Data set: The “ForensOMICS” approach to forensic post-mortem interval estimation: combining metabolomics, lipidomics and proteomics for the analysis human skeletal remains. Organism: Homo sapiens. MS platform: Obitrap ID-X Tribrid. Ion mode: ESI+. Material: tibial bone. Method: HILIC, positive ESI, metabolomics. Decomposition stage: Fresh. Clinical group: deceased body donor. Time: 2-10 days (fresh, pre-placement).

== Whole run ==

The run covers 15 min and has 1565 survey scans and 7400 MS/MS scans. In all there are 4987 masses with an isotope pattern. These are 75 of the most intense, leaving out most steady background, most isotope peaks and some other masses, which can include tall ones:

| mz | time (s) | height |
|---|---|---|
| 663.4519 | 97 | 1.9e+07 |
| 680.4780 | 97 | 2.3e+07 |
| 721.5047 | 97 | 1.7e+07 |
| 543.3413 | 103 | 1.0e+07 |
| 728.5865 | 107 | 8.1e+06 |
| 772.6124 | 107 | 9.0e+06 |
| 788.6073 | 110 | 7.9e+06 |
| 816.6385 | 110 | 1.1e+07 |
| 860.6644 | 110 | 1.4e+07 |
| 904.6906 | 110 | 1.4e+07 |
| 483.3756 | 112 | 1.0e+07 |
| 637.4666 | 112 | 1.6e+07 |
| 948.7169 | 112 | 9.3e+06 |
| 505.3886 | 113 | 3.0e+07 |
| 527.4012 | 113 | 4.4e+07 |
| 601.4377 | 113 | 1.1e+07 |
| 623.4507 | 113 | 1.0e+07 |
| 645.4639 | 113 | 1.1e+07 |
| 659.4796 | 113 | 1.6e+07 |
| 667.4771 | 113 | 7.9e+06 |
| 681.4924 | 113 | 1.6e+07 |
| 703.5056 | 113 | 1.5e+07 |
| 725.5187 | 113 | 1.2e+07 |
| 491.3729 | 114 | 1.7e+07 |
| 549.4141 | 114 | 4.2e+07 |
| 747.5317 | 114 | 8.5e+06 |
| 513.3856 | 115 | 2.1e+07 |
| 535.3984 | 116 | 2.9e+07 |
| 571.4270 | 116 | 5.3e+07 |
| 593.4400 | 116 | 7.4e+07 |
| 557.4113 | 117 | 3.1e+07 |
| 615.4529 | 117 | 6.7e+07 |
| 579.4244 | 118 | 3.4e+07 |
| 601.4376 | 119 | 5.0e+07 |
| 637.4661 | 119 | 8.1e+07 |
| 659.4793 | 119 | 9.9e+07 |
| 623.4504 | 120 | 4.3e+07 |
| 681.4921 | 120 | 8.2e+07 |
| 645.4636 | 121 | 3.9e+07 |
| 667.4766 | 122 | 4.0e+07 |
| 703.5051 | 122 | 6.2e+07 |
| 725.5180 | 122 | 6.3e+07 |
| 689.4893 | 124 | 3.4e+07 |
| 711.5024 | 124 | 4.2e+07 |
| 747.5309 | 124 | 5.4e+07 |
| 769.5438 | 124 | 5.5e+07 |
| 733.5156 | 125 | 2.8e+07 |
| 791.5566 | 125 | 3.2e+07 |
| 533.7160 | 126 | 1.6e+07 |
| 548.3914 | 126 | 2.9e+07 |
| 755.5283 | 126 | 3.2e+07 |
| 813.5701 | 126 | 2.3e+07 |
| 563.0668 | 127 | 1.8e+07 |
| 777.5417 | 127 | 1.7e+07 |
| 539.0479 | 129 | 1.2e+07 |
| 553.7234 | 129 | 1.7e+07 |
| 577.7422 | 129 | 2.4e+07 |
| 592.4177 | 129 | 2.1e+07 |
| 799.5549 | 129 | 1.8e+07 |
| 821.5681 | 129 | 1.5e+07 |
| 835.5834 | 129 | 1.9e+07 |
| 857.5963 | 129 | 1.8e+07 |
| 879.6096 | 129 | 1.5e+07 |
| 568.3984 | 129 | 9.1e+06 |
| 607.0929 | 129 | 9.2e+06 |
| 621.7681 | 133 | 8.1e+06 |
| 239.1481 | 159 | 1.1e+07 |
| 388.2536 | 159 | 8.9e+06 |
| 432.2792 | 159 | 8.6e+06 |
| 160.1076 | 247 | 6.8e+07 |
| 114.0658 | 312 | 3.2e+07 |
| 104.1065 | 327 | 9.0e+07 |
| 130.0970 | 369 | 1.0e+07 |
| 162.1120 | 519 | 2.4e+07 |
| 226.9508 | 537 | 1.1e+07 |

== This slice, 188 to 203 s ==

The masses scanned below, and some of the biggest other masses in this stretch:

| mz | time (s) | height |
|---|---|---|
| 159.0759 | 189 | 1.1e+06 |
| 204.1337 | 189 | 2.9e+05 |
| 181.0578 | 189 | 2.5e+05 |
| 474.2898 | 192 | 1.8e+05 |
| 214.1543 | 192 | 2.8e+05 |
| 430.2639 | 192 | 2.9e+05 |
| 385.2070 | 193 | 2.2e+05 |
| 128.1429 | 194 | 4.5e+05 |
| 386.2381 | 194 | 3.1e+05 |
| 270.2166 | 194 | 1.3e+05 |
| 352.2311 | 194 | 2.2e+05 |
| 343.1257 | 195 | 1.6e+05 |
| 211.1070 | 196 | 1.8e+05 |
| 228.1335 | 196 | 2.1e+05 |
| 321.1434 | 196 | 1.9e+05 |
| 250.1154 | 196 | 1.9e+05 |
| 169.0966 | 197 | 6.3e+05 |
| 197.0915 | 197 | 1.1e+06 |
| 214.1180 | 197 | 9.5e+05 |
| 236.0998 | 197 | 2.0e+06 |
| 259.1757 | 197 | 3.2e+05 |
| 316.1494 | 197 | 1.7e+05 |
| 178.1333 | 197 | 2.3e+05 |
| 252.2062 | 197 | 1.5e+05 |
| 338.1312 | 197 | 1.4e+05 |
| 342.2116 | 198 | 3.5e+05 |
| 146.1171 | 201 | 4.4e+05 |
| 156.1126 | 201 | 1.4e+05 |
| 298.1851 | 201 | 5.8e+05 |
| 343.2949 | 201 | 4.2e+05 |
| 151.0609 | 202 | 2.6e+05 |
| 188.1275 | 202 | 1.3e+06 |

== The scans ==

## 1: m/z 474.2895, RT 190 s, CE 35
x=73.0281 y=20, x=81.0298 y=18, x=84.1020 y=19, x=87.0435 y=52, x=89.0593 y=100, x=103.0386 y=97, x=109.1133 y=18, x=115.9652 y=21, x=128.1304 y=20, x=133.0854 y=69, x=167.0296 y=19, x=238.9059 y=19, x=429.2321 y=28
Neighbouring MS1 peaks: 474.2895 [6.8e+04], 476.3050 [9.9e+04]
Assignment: C20H44NO11+; most likely C20H40O11 as [M+NH4]+. No structure assigned.
Possible structures for C20H40O11 [M+NH4]+ (probability):
CCOC(=O)COCCOCCOCCOCCOCCOCCOCCOCCO (in silico): 13%
COC(=O)CCOCCOCCOCCOCCOCCOCCOCCOCCO: 6%
none of these: 81%
Fragment ions:
73.0281: C3H5O2+
87.0435: C4H7O2+
89.0593: C4H9O2+
103.0386: C4H7O3+
133.0854: C6H13O3+
429.2321: C18H37O11+

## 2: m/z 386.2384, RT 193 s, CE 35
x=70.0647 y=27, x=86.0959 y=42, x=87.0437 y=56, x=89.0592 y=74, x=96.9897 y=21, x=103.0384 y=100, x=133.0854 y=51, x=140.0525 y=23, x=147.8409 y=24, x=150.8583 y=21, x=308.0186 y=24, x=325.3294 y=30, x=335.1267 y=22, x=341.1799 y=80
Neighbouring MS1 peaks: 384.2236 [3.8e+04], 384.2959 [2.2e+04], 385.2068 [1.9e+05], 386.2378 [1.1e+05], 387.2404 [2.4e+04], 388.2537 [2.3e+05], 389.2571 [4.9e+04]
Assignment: Ion formula C16H36NO9+; adduct and structure open.
Fragment ions:
87.0437: C4H7O2+
89.0592: C4H9O2+
103.0384: C4H7O3+
133.0854: C6H13O3+
341.1799: C14H29O9+

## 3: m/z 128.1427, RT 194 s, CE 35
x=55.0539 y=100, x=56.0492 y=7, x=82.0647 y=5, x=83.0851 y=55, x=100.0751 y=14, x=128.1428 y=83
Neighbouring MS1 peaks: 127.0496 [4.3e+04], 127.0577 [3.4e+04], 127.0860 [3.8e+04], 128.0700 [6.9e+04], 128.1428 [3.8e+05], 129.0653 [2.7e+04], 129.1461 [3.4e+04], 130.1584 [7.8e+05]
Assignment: Ion formula C8H18N+; adduct and structure open.
Fragment ions:
55.0539: C4H7+
56.0492: C3H6N+
83.0851: C6H11+
128.1428: C8H18N+ (precursor)

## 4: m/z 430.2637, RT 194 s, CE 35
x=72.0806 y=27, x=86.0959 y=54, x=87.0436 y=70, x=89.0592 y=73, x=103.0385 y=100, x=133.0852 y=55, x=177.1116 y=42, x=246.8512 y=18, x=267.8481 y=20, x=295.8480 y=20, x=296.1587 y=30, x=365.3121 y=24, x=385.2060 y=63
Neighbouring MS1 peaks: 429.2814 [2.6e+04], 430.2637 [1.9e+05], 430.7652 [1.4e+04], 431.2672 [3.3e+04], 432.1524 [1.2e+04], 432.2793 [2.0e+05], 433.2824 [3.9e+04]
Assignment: Ion formula C18H40NO10+; adduct and structure open.
Fragment ions:
87.0436: C4H7O2+
89.0592: C4H9O2+
103.0385: C4H7O3+
133.0852: C6H13O3+
177.1116: C8H17O4+
385.2060: C16H33O10+

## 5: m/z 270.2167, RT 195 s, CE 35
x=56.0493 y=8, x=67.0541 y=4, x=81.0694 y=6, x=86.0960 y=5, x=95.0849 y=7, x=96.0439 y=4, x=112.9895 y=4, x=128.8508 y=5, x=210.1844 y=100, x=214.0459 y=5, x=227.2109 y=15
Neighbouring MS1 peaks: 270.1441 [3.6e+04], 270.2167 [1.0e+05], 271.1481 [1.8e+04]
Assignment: C14H28N3O2+; most likely C14H27N3O2 as [M+H]+. No structure assigned.
Fragment ions:
56.0493: C3H6N+
67.0541: C5H7+
81.0694: C6H9+
86.0960: C5H12N+
95.0849: C7H11+
96.0439: C5H6NO+
210.1844: C13H24NO+
227.2109: C13H27N2O+

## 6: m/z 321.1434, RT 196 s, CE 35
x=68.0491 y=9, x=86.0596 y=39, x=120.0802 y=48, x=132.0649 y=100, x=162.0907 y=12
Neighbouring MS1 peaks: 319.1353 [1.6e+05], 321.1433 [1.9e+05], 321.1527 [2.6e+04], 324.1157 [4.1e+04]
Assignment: C16H21N2O5+; most likely C16H20N2O5 as [M+H]+. No structure assigned. Class: Carboxylic acids and derivatives.
Possible structures for C16H20N2O5 [M+H]+ (probability):
CC(=O)NC(Cc1ccccc1)C(=O)N1CC(O)CC1C(=O)O (in silico): 23%
none of these: 77%
Fragment ions:
68.0491: C4H6N+
86.0596: C4H8NO+
120.0802: C8H10N+
132.0649: C5H10NO3+
162.0907: C10H12NO+

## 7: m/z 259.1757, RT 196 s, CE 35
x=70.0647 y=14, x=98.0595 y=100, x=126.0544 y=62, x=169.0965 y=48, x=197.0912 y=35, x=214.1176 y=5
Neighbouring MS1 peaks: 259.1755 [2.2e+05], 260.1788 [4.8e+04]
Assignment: Best ion formula, uncertain: C11H23N4O3+. Class: Carboxylic acids and derivatives.
Fragment ions:
70.0647: C4H8N+
98.0595: C5H8NO+
126.0544: C6H8NO2+
169.0965: C8H13N2O2+
214.1176: C9H16N3O3+

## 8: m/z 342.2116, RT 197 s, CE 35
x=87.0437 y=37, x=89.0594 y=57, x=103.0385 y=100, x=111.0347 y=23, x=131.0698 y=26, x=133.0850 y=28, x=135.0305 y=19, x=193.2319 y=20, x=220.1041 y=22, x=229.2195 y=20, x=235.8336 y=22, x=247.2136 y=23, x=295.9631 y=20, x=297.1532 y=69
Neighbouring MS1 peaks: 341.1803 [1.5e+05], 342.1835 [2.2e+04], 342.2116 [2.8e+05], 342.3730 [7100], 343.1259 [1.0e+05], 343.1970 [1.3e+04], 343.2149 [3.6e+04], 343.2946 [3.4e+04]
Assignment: Best ion formula, uncertain: C14H32NO8+. A better scan would help confirm this.
Fragment ions:
87.0437: C4H7O2+
89.0594: C4H9O2+
103.0385: C4H7O3+
131.0698: C6H11O3+
133.0850: C6H13O3+
297.1532: C12H25O8+

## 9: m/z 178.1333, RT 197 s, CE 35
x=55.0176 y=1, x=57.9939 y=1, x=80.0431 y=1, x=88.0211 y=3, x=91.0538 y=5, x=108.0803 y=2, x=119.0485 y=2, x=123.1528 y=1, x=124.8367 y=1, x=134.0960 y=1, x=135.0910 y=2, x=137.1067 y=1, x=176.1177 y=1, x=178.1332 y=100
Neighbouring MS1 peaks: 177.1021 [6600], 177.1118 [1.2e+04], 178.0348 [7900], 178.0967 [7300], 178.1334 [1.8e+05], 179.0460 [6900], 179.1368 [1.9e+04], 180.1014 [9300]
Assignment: C10H16N3+; most likely C10H15N3 as [M+H]+. No structure assigned.
Possible structures for C10H15N3 [M+H]+ (probability):
Bethanidine, CN=C(NC)NCc1ccccc1: 11%
1-methyl-5-(2-methylpyrazol-3-yl)-3,6-dihydro-2H-pyridine, CN1CCC=C(c2ccnn2C)C1: 3%
none of these: 86%
Fragment ions:
91.0538: C7H7+
108.0803: C7H10N+
134.0960: C9H12N+
135.0910: C8H11N2+
137.1067: C8H13N2+
178.1332: C10H16N3+ (precursor)

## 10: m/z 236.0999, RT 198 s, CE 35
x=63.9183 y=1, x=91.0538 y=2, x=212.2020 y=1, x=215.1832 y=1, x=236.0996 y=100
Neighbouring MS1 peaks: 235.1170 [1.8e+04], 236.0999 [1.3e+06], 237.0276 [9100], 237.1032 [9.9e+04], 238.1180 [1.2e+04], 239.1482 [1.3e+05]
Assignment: Best ion formula, uncertain: C9H15N3NaO3+. A better scan would help confirm this.

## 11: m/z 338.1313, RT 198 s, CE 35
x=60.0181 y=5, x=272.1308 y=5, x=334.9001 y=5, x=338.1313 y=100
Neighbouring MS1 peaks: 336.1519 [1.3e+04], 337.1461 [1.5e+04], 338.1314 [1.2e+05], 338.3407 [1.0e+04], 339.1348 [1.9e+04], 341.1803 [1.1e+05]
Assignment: Ion formula C13H21N3NaO6+; adduct and structure open. A better scan would help confirm this.

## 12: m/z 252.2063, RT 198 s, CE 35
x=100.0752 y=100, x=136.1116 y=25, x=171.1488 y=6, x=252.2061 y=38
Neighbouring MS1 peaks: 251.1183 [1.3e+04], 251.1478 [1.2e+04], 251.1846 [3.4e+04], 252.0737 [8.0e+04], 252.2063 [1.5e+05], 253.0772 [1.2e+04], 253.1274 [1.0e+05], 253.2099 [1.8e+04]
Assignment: Best ion formula, uncertain: C14H26N3O+. A better scan would help confirm this.
Fragment ions:
100.0752: C5H10NO+
136.1116: C9H14N+
171.1488: C9H19N2O+
252.2061: C14H26N3O+ (precursor)

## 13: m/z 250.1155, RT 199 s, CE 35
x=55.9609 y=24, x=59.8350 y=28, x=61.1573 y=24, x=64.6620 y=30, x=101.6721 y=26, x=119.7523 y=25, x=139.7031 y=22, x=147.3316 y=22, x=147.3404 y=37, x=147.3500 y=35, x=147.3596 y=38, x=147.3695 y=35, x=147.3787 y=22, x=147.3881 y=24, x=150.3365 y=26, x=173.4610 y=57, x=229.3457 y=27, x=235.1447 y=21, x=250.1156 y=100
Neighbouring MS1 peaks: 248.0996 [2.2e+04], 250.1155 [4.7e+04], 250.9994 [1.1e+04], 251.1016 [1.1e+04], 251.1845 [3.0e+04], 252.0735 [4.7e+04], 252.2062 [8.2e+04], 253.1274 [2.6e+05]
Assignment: Ion formula C10H17N3NaO3+; adduct and structure open. This ion alone may not settle the call. Much of the strong signal is not assigned to this ion.

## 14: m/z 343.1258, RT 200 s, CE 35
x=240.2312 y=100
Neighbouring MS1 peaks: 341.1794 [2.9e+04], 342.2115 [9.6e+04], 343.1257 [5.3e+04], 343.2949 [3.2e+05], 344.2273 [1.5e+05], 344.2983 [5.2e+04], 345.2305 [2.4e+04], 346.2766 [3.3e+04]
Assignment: Elutes with scan 6, and the two masses fit one molecule, C16H20N2O5, as [M+H]+ there and [M+Na]+ here. That would make the ion C16H20N2NaO5+.

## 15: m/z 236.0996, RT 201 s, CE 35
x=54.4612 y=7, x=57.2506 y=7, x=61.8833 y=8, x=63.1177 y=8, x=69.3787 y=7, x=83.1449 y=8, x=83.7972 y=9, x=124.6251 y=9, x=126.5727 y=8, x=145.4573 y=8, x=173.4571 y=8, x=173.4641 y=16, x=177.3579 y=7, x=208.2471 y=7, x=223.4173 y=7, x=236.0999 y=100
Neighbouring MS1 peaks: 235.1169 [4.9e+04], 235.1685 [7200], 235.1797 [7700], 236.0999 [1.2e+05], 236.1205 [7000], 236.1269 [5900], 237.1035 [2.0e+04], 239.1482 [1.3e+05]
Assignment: Ion formula C9H15N3NaO3+; adduct and structure open. This ion alone may not settle the call.

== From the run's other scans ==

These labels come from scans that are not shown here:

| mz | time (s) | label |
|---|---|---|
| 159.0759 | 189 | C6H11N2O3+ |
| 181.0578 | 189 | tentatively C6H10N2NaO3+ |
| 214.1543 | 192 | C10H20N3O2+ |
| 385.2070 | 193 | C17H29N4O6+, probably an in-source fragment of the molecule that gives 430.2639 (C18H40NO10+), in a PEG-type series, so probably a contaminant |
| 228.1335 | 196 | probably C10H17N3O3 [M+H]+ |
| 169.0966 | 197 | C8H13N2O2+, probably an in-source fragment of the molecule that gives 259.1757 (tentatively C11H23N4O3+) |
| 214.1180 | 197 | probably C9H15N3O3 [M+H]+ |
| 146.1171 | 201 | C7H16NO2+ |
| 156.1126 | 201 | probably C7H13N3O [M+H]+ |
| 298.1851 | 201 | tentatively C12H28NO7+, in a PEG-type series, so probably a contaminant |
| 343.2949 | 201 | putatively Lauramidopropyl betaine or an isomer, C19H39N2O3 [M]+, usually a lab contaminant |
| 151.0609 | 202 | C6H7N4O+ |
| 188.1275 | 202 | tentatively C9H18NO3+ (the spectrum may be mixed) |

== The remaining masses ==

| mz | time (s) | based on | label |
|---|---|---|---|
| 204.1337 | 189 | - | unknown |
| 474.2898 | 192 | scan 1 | probably C20H40O11 [M+NH4]+, in a PEG-type series, so probably a contaminant |
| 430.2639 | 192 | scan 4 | C18H40NO10+, in a PEG-type series, so probably a contaminant |
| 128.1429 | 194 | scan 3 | C8H18N+ |
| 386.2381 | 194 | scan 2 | C16H36NO9+, in a PEG-type series, so probably a contaminant |
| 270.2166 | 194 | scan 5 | probably C14H27N3O2 [M+H]+ |
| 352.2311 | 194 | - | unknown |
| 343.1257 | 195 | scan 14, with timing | probably [M+Na]+ of the molecule that gives 321.1434 (C16H20N2O5) |
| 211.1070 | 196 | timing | probably [M+H-NH3]+ of the molecule that gives 228.1335 (C10H17N3O3) |
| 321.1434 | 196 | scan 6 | probably C16H20N2O5 [M+H]+ |
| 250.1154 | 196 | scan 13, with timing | probably [M+Na]+ of the molecule that gives 228.1335 (C10H17N3O3) |
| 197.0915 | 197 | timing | probably [M+H-NH3]+ of the molecule that gives 214.1180 (C9H15N3O3) |
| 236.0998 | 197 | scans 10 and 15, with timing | probably [M+Na]+ of the molecule that gives 214.1180 (C9H15N3O3) |
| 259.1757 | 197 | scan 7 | tentatively C11H23N4O3+ |
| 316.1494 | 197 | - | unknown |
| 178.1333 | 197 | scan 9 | probably C10H15N3 [M+H]+ |
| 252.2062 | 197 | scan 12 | tentatively C14H26N3O+ |
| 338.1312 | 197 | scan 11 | probably C13H21N3NaO6+ |
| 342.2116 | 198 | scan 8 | tentatively C14H32NO8+, in a PEG-type series, so probably a contaminant |

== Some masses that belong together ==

- At 196 s, 2 masses probably come from one molecule, C16H20N2O5: 321.1434 [M+H]+ and 343.1257 [M+Na]+.
- At 196 s, 3 masses probably come from one molecule, C10H17N3O3: 228.1335 [M+H]+, 250.1154 [M+Na]+ and 211.1070 [M+H-NH3]+.
- At 197 s, 3 masses probably come from one molecule, C9H15N3O3: 214.1180 [M+H]+, 236.0998 [M+Na]+ and 197.0915 [M+H-NH3]+.